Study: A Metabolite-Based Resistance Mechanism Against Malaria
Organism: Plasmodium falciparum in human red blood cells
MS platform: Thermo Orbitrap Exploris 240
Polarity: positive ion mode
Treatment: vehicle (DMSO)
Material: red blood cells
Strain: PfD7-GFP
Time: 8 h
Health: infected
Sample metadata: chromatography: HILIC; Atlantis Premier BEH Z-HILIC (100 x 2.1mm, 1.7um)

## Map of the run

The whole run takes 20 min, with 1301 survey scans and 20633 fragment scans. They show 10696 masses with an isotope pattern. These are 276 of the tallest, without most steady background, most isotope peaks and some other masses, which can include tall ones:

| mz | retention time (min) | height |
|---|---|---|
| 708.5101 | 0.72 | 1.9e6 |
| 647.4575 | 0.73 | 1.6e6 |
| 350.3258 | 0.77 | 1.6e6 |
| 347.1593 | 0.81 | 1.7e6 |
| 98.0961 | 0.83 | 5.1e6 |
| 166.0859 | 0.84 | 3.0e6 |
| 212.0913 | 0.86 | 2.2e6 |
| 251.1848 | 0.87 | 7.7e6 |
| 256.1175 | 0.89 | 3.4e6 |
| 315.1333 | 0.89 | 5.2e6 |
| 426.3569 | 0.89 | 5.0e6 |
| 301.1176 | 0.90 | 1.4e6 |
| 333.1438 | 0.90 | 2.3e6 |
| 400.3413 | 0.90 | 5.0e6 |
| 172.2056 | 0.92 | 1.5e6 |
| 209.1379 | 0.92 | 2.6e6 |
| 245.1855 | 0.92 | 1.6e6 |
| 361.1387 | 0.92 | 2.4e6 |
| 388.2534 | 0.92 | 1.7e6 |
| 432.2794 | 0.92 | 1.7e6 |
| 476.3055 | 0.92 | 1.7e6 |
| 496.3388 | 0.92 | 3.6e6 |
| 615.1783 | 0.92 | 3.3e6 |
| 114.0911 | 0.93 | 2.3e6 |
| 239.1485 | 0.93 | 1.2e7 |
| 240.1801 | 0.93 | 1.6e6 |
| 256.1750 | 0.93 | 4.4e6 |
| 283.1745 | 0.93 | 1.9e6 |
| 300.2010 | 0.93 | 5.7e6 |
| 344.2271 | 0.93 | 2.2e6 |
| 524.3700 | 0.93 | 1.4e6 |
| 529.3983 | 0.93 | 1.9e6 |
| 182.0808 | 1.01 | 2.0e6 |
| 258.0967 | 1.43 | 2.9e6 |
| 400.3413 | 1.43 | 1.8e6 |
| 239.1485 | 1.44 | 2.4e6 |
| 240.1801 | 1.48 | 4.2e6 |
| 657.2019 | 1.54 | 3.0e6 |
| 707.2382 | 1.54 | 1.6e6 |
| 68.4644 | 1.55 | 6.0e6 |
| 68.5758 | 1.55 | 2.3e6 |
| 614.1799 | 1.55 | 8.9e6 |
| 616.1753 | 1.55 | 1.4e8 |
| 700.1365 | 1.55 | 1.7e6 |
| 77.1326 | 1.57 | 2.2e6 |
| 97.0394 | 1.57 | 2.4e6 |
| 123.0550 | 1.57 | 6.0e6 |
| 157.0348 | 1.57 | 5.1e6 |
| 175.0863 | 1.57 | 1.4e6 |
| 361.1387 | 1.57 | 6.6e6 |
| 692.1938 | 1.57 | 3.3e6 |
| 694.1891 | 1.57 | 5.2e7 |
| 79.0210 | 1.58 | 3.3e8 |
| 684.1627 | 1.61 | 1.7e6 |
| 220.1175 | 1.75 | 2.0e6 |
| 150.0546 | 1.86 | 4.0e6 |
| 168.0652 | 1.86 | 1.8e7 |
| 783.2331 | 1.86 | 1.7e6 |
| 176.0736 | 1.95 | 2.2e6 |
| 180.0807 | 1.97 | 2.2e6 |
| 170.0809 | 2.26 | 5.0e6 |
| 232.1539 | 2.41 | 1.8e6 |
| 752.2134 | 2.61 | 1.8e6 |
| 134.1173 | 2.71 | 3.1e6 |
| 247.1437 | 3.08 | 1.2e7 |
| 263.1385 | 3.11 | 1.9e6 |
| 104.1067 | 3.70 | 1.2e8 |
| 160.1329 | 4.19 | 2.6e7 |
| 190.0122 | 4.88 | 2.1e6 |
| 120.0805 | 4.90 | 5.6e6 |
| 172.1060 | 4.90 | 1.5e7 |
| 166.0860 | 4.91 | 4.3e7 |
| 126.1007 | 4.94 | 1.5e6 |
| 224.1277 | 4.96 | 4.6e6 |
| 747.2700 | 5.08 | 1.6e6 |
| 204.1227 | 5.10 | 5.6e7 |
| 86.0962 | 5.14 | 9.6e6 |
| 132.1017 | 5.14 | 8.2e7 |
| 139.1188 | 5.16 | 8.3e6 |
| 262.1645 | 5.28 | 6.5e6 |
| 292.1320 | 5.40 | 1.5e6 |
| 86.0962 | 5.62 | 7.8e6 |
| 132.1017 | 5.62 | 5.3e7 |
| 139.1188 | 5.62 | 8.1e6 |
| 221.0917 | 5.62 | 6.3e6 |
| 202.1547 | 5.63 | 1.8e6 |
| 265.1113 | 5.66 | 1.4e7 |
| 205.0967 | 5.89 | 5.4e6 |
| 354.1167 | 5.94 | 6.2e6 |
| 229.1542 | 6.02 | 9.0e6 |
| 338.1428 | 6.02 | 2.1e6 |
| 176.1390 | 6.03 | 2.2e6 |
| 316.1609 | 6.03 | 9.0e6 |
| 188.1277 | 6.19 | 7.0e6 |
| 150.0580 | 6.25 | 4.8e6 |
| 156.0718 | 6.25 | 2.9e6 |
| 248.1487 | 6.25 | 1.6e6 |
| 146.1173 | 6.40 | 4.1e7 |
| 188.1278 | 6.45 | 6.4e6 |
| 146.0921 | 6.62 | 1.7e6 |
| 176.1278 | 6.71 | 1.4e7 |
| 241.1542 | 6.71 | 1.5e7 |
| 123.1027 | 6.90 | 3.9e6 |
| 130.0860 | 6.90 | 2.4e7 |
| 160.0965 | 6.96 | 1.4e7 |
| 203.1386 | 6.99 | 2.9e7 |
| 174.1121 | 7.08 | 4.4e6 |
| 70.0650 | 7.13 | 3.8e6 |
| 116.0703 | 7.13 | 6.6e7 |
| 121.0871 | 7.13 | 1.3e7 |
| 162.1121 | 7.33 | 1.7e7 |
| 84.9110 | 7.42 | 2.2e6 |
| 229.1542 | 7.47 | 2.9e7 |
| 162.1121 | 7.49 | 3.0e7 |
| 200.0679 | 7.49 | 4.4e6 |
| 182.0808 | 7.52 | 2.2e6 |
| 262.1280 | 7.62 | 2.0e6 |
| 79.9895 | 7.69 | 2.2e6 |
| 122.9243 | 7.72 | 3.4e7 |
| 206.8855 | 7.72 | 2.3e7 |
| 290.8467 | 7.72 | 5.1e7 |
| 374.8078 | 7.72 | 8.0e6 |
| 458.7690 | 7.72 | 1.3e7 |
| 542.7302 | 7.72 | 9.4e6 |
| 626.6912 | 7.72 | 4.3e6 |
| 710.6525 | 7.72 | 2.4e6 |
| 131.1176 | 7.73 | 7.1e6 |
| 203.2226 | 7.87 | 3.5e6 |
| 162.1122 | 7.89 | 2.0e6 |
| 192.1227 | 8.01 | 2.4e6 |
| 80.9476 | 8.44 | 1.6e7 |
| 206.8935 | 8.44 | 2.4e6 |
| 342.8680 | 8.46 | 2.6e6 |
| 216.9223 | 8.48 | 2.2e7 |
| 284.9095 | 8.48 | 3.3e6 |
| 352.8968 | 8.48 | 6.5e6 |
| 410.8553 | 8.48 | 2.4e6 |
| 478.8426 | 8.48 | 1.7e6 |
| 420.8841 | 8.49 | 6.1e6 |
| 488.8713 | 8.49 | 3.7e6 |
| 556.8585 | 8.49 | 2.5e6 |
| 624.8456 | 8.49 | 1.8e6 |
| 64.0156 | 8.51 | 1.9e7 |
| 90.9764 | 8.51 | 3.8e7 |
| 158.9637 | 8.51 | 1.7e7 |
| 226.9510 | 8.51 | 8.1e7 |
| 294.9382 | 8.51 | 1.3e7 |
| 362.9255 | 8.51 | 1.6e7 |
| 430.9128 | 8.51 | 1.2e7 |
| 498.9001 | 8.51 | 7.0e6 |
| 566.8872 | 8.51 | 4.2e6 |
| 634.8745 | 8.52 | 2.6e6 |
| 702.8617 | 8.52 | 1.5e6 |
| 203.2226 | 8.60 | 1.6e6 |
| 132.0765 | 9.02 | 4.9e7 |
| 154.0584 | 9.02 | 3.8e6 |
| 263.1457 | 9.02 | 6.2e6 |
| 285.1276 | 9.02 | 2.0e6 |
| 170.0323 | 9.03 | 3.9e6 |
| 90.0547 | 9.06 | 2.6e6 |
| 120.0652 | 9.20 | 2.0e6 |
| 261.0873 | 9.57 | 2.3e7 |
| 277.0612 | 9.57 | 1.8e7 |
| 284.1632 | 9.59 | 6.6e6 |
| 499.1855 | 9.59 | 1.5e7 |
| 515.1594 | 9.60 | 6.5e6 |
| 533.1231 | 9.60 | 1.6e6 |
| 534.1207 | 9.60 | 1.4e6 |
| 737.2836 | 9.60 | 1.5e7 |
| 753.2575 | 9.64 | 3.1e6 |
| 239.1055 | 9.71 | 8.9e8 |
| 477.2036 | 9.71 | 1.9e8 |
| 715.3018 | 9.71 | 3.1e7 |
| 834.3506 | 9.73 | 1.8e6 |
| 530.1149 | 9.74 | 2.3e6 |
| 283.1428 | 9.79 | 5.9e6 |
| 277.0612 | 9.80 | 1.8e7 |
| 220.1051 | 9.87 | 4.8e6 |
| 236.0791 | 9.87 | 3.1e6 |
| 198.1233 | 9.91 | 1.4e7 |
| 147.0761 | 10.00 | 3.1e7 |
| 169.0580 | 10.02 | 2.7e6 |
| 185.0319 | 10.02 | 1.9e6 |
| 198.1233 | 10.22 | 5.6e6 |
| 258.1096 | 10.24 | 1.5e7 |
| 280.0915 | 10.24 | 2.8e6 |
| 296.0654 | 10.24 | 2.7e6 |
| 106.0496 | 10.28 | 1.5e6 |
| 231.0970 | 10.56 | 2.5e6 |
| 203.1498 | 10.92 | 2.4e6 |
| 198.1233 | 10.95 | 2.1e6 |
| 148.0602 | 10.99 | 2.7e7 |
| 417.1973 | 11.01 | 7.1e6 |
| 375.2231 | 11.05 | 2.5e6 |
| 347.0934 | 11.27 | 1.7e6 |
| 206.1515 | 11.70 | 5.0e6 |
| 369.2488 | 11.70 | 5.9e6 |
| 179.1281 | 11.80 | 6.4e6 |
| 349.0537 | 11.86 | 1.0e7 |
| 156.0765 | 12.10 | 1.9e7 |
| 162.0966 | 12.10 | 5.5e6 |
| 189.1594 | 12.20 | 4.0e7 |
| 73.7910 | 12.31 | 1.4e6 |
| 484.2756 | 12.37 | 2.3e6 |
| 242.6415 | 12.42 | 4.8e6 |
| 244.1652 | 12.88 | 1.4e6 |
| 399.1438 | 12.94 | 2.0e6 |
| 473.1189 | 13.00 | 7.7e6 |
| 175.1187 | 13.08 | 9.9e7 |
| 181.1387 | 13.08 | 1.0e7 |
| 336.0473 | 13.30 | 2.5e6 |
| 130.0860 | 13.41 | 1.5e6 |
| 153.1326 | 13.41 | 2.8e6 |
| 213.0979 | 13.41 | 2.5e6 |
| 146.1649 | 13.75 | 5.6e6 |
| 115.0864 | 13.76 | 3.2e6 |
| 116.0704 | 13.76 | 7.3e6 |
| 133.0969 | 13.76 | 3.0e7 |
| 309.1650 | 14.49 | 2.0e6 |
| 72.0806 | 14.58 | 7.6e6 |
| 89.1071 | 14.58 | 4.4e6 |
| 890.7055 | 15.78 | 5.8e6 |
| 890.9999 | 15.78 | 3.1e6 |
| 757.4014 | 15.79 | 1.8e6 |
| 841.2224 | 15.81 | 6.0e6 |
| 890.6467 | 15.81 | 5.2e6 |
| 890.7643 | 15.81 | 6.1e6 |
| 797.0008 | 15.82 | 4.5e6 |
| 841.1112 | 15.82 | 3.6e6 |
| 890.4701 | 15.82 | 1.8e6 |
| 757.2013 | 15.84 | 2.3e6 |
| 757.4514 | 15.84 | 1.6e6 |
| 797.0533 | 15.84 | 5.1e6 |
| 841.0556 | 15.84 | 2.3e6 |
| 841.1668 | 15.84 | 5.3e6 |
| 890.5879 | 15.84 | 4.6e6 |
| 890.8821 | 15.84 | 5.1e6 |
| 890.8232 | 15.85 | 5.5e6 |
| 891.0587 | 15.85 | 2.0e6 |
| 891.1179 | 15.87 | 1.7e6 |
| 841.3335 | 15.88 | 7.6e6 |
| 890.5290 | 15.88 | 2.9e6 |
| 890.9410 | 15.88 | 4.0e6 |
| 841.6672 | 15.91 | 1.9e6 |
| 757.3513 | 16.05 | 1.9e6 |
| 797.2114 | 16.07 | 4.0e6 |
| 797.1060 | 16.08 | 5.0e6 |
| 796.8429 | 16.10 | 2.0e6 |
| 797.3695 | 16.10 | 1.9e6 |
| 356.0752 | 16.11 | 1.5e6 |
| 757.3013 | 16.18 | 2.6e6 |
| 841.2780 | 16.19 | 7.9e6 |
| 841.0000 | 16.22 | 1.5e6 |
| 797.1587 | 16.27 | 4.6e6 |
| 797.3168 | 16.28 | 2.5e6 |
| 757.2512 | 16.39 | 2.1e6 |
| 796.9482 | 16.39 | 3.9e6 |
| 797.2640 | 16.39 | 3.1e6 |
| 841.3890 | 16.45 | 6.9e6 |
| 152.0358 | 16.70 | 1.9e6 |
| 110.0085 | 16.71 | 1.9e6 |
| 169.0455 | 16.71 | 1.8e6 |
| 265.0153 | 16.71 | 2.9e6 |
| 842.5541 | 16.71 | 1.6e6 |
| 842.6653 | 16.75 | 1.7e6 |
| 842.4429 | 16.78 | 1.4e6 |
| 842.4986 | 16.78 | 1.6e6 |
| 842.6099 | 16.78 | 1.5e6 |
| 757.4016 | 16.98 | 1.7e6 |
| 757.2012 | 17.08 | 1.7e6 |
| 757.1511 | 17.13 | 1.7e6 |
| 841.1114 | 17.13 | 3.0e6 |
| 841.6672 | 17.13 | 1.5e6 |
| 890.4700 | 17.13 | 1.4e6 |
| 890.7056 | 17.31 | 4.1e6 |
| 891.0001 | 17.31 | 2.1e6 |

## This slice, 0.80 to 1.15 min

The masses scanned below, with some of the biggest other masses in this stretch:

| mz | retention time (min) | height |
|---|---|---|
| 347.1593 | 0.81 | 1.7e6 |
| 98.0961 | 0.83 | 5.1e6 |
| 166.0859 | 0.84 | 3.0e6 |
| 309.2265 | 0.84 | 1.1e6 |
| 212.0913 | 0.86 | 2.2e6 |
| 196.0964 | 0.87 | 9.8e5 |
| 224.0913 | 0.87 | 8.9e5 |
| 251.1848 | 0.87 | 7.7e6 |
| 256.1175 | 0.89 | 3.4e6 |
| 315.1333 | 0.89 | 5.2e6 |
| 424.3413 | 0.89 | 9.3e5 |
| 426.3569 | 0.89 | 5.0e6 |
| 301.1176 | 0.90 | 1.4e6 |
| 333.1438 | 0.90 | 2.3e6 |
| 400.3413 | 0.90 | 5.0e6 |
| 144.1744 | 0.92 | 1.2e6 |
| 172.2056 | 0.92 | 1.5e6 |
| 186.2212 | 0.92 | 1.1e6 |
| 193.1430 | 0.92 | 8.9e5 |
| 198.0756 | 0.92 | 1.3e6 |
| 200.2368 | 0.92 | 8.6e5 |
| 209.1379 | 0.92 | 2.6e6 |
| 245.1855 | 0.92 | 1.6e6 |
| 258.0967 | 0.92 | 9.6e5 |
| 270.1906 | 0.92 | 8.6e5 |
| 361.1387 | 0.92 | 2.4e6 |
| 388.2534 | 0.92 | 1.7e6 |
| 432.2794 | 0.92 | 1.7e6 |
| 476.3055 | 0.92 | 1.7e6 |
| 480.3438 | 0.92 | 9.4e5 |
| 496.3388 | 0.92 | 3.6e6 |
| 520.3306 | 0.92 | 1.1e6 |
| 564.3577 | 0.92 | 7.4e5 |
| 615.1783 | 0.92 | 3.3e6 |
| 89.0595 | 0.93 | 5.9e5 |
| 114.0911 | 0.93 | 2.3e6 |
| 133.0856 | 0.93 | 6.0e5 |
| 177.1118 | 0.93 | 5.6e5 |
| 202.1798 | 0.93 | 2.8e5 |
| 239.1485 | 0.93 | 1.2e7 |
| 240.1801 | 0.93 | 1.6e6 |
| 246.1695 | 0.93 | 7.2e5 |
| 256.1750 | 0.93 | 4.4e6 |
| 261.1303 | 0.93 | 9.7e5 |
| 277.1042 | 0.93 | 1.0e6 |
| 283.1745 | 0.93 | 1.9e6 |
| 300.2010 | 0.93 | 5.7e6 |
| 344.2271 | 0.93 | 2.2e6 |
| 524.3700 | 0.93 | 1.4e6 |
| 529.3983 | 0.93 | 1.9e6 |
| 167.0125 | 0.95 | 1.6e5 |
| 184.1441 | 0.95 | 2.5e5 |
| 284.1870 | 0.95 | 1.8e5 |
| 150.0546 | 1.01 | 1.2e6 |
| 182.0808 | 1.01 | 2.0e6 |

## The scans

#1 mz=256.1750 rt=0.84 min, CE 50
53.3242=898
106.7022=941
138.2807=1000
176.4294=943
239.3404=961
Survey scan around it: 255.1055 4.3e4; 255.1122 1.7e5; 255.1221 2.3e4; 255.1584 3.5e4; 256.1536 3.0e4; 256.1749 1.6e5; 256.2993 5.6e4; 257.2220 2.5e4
Ion formula C10H26NO6+; adduct and structure open. This ion alone may not settle the call. Much of the strong signal is not assigned to this ion. The spectrum may be mixed.

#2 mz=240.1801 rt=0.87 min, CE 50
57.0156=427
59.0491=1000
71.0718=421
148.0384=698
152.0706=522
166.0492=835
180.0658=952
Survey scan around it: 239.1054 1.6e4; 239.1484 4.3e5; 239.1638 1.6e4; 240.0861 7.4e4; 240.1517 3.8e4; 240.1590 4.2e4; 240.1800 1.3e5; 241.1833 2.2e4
Best ion formula, uncertain: C10H26NO5+. A better scan would help confirm this. Much of the strong signal is not assigned to this ion. The spectrum may be mixed.

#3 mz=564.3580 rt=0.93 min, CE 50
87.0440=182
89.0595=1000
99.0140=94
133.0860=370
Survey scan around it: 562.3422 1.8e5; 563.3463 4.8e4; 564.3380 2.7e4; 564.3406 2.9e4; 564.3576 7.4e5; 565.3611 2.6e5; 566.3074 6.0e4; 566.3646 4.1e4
[M+NH4]+ of C24H50O13: dodecaethylene glycol, OCCOCCOCCOCCOCCOCCOCCOCCOCCOCCOCCOCCO. Estimated probability 0.95.
Peak formulas, by exact mass: 87.0440 = C4H7O2+ | 89.0595 = C4H9O2+ (piece *CCOCCO) | 133.0860 = C6H13O3+ (piece *CCOCCOCCO)
Possible structures for C24H50O13 [M+NH4]+ (probability): dodecaethylene glycol, OCCOCCOCCOCCOCCOCCOCCOCCOCCOCCOCCOCCO 0.95 | other 0.05

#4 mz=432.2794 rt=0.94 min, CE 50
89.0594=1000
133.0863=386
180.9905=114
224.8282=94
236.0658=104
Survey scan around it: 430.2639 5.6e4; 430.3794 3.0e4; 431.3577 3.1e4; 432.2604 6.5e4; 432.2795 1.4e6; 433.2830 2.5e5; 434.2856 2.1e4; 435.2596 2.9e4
Ion formula C18H42NO10+; adduct and structure open. Estimated probability 0.95.
Peak formulas, by exact mass: 89.0594 = C4H9O2+ | 133.0863 = C6H13O3+

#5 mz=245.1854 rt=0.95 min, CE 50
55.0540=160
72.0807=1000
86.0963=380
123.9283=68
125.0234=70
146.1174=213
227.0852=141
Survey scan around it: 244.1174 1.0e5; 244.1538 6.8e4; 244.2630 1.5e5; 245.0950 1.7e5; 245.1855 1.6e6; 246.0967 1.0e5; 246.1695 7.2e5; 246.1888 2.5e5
Likely formula C12H24N2O3 ([M+H]+, ion C12H25N2O3+). Estimated probability 0.97.
Peak formulas, by exact mass: 55.0540 = C4H7+ | 72.0807 = C4H10N+ | 86.0963 = C5H12N+ | 125.0234 = C6H5O3+ | 146.1174 = C7H16NO2+ (loss of C5H9NO)

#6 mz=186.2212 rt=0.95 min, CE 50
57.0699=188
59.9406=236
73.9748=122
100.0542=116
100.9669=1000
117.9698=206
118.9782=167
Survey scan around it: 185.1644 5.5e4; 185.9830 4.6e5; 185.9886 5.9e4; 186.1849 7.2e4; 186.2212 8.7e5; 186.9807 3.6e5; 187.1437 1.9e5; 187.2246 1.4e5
Best ion formula, uncertain: C12H28N+. A better scan would help confirm this. Much of the strong signal is not assigned to this ion.

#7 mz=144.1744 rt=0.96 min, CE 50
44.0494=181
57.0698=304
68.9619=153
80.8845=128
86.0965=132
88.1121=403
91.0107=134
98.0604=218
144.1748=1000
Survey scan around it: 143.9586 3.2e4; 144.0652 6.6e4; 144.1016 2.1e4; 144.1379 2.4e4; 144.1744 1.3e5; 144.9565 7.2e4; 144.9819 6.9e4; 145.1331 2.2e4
Ion formula C9H22N+; adduct and structure open. Estimated probability 0.99.
Peak formulas, by exact mass: 44.0494 = C2H6N+ | 57.0698 = C4H9+ (loss of C5H13N) | 86.0965 = C5H12N+ (loss of C4H10) | 88.1121 = C5H14N+ (loss of C4H8) | 144.1748 = C9H22N+ (precursor)
Possible structures for C9H21N [M+H]+ (probability): N-butyl-N-methylbutan-1-amine, CCCCN(C)CCCC 0.14 | other 0.86

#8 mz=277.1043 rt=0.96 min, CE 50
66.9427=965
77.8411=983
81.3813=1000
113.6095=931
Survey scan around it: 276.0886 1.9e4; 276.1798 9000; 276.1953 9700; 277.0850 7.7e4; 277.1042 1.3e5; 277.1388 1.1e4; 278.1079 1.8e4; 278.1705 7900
Comes out with scan 1, and the two masses fit one molecule, C10H22O6, as [M+NH4]+ there and [M+K]+ here. So this ion is probably C10H22KO6+.

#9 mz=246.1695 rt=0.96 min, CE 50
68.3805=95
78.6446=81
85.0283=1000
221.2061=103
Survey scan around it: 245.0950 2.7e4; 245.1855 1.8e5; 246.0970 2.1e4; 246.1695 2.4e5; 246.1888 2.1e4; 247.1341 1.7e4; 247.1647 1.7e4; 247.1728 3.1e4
Ion formula C12H24NO4+; adduct and structure open. A better scan would help confirm this. Estimated probability 0.97.
Peak formulas, by exact mass: 85.0283 = C4H5O2+

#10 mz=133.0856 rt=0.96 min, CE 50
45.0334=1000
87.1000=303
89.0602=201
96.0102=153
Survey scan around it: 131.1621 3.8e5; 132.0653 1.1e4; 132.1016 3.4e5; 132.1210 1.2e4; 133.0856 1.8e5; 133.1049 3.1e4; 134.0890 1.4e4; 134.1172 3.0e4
Appears at about the same time as scan 3, whose fragments include this mass, so it may be a piece formed before the scan. Without that clue: Ion formula C6H13O3+; adduct and structure open. May be an in-source fragment. Estimated probability 1.00.
Peak formulas, by exact mass: 45.0334 = C2H5O+ (loss of C4H8O2) | 89.0602 = C4H9O2+ (loss of C2H4O)

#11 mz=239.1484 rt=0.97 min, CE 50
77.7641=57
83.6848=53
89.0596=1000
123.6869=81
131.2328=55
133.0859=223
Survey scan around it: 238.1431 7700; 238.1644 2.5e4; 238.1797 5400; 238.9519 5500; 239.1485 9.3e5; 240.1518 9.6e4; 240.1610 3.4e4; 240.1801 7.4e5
Appears at about the same time as scan 1, and the two masses fit one molecule, C10H22O6, as [M+NH4]+ there and [M+H]+ here. The ion is then C10H23O6+.
Peak formulas, by exact mass: 89.0596 = C4H9O2+ | 133.0859 = C6H13O3+
Possible structures for C10H22O6 [M+H]+ (probability): pentaethylene glycol, OCCOCCOCCOCCOCCO 0.43 | other 0.57

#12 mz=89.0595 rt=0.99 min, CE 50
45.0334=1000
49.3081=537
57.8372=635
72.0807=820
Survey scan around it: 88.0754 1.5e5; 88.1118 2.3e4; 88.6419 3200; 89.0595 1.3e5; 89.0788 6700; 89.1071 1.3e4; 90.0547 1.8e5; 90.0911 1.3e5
Elutes with scan 3, which has this ion among its fragments, so it may be a piece formed before the scan. Without that clue: Ion formula C4H9O2+; adduct and structure open. May be an in-source fragment. Much of the strong signal is not assigned to this ion.

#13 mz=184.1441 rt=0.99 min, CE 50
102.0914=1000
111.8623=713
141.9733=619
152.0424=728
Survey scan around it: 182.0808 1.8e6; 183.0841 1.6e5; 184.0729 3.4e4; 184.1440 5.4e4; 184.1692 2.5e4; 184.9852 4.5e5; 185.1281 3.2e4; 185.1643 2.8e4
Best ion formula, uncertain: C9H18N3O+. A better scan would help confirm this. Much of the strong signal is not assigned to this ion. The spectrum may be mixed.

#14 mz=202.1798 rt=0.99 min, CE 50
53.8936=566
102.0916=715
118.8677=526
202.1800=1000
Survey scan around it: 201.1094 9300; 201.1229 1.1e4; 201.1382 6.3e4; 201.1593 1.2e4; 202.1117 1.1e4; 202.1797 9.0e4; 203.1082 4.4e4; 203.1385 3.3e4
Likely formula C11H23NO2 ([M+H]+, ion C11H24NO2+).

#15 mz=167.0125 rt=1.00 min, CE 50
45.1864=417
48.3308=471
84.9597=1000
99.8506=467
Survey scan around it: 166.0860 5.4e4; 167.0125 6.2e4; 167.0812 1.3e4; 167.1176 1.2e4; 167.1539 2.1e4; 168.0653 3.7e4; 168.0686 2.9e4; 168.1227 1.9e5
Probably not a sample metabolite as such: calcium adduct ion, CaC5H7N2O2+. A better scan would help confirm this. Estimated probability 0.85.

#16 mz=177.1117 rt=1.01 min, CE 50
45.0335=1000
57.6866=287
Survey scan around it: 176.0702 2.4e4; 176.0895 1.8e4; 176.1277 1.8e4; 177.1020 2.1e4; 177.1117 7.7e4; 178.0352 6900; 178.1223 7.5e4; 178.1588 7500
Likely formula C8H16O4 ([M+H]+, ion C8H17O4+). A better scan would help confirm this. Estimated probability 0.77.
Peak formulas, by exact mass: 45.0335 = C2H5O+
Possible structures for C8H16O4 [M+H]+ (probability): 12-Crown-4, C1COCCOCCOCCO1 0.39 | Metaldehyde, CC1OC(C)OC(C)OC(C)O1 0.26 | 2,7-dimethyl-1,3,6,8-tetraoxecane, CC1OCCOC(C)OCCO1 0.05 | 2-methyl-1,3,6,9-tetraoxacycloundecane, CC1OCCOCCOCCO1 0.03 | other 0.27

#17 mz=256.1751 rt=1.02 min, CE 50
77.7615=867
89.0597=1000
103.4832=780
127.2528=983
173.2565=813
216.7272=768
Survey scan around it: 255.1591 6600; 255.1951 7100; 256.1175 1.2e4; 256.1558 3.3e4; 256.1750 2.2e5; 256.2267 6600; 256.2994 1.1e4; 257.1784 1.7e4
Ion formula C10H26NO6+; adduct and structure open. This ion alone may not settle the call. Much of the strong signal is not assigned to this ion.

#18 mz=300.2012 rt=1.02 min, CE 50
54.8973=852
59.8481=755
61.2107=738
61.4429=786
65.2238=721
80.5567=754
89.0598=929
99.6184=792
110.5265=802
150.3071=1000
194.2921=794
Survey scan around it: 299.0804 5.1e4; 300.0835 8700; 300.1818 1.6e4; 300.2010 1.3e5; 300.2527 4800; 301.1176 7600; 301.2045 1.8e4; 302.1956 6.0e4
Ion formula C12H30NO7+; adduct and structure open. This ion alone may not settle the call. Much of the strong signal is not assigned to this ion.

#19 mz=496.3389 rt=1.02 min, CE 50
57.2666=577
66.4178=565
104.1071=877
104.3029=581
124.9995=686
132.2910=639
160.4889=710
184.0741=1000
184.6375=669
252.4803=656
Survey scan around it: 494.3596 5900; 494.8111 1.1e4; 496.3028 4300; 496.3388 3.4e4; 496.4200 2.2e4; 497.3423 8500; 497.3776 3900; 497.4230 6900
Ion formula C24H51NO7P+; adduct and structure open. Much of the strong signal is not assigned to this ion.

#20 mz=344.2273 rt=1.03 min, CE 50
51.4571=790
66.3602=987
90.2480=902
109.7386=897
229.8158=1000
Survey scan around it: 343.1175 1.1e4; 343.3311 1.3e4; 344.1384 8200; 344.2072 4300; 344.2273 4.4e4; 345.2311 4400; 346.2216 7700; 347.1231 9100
Best ion formula, uncertain: C14H34NO8+. A better scan would help confirm this. Much of the strong signal is not assigned to this ion.

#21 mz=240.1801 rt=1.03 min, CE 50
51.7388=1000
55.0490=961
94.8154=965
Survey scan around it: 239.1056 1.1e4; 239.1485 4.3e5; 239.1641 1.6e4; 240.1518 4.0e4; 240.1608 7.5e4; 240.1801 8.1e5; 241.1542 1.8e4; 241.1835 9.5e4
Ion formula C10H26NO5+; adduct and structure open. A better scan would help confirm this. Much of the strong signal is not assigned to this ion.

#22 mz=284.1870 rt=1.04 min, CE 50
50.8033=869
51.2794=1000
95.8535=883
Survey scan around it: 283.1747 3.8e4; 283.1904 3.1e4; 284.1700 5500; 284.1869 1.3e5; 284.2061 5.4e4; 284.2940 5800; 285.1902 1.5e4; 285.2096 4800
Best ion formula, uncertain: C12H28NO6+. What was isolated is the M+2 isotope of that ion.

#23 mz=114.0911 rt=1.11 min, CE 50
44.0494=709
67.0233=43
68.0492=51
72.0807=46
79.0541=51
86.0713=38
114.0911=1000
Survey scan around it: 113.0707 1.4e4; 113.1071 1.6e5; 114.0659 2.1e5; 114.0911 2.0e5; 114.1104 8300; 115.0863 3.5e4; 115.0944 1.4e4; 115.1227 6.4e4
Ion formula C6H12NO+; adduct and structure open. Estimated probability 0.98.
Peak formulas, by exact mass: 44.0494 = C2H6N+ (loss of C4H6O) | 68.0492 = C4H6N+ (loss of C2H6O) | 72.0807 = C4H10N+ (loss of C2H2O) | 79.0541 = C6H7+ (loss of H2O + NH3) | 114.0911 = C6H12NO+ (precursor)

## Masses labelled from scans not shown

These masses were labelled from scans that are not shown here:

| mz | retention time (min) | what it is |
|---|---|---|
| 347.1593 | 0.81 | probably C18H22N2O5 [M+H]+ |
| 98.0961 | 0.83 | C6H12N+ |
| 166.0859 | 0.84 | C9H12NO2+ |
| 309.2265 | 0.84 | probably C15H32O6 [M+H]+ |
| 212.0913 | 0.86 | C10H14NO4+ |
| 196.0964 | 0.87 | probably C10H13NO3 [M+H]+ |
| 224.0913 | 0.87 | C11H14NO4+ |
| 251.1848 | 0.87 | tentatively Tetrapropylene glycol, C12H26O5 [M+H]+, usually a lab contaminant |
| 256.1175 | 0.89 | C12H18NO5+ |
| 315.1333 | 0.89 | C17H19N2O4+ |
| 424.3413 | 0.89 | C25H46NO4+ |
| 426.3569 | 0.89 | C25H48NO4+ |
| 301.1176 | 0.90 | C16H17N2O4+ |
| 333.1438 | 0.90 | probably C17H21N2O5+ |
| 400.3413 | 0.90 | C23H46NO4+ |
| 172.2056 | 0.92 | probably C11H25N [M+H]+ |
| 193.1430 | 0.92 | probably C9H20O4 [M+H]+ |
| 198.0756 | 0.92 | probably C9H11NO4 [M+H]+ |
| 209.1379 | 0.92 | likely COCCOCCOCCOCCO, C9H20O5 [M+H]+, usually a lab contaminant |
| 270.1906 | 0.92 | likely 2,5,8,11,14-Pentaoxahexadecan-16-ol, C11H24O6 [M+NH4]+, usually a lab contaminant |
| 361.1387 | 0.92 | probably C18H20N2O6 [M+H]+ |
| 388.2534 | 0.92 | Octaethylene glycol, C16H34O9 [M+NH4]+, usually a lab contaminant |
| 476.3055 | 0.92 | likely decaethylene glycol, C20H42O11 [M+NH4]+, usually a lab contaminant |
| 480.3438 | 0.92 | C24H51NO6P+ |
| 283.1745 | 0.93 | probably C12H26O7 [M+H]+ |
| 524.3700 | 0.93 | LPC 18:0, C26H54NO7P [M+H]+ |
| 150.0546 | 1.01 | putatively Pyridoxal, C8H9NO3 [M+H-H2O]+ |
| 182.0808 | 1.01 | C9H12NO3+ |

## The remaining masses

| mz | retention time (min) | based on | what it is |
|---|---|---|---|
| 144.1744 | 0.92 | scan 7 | C9H22N+ |
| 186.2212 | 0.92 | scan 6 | tentatively C12H28N+ (the spectrum may be mixed) |
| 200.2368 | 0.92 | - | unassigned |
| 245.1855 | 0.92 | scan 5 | probably C12H24N2O3 [M+H]+ |
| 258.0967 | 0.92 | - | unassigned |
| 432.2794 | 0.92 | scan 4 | C18H42NO10+, in a PEG-type series, so probably a contaminant |
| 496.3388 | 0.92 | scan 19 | probably C24H51NO7P+ (the spectrum may be mixed) |
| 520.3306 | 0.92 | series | probably an ethoxylated polymer, in a series with steps of C2H4O |
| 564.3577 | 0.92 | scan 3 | dodecaethylene glycol, C24H50O13 [M+NH4]+, usually a lab contaminant |
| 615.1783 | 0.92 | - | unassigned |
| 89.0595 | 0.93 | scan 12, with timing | C4H9O2+, probably an in-source fragment of the molecule that gives 564.3577 (dodecaethylene glycol), usually a lab contaminant |
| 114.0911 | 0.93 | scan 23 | C6H12NO+ |
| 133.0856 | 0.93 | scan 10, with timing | C6H13O3+, probably an in-source fragment of the molecule that gives 564.3577 (dodecaethylene glycol), usually a lab contaminant |
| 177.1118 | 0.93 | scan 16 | probably C8H16O4 [M+H]+ |
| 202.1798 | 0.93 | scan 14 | probably C11H23NO2 [M+H]+ |
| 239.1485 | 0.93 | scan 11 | probably C10H23O6+, which with 261.1303, 256.1750 and 277.1042 fits [M+H]+ of C10H22O6 |
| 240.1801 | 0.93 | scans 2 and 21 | tentatively C10H26NO5+ (the spectrum may be mixed) |
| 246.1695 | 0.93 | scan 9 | probably C12H24NO4+ |
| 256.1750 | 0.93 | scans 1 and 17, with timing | probably [M+NH4]+ of the molecule that gives 239.1485 (C10H22O6) |
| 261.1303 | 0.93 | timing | probably [M+Na]+ of the molecule that gives 239.1485 (C10H22O6) |
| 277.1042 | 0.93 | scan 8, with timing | probably [M+K]+ of the molecule that gives 239.1485 (C10H22O6) |
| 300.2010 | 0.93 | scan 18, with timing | probably [M+NH4]+ of the molecule that gives 283.1745 (C12H26O7) |
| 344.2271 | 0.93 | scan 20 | tentatively C14H34NO8+ (the spectrum may be mixed), in a PEG-type series, so probably a contaminant |
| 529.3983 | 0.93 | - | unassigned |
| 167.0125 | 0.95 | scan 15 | probably a calcium adduct ion |
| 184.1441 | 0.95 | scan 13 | tentatively C9H18N3O+ (the spectrum may be mixed) |
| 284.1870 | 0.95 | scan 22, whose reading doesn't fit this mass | unassigned |

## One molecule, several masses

- At 0.92 min, 3 masses probably come from one molecule, dodecaethylene glycol (C24H50O13), usually a lab contaminant: 564.3577 [M+NH4]+, 89.0595 fragment and 133.0856 fragment.
- At 0.93 min, 2 masses probably come from one molecule, C12H26O7: 283.1745 [M+H]+ and 300.2010 [M+NH4]+.
- At 0.93 min, 4 masses probably come from one molecule, C10H22O6: 239.1485 [M+H]+, 261.1303 [M+Na]+, 256.1750 [M+NH4]+ and 277.1042 [M+K]+.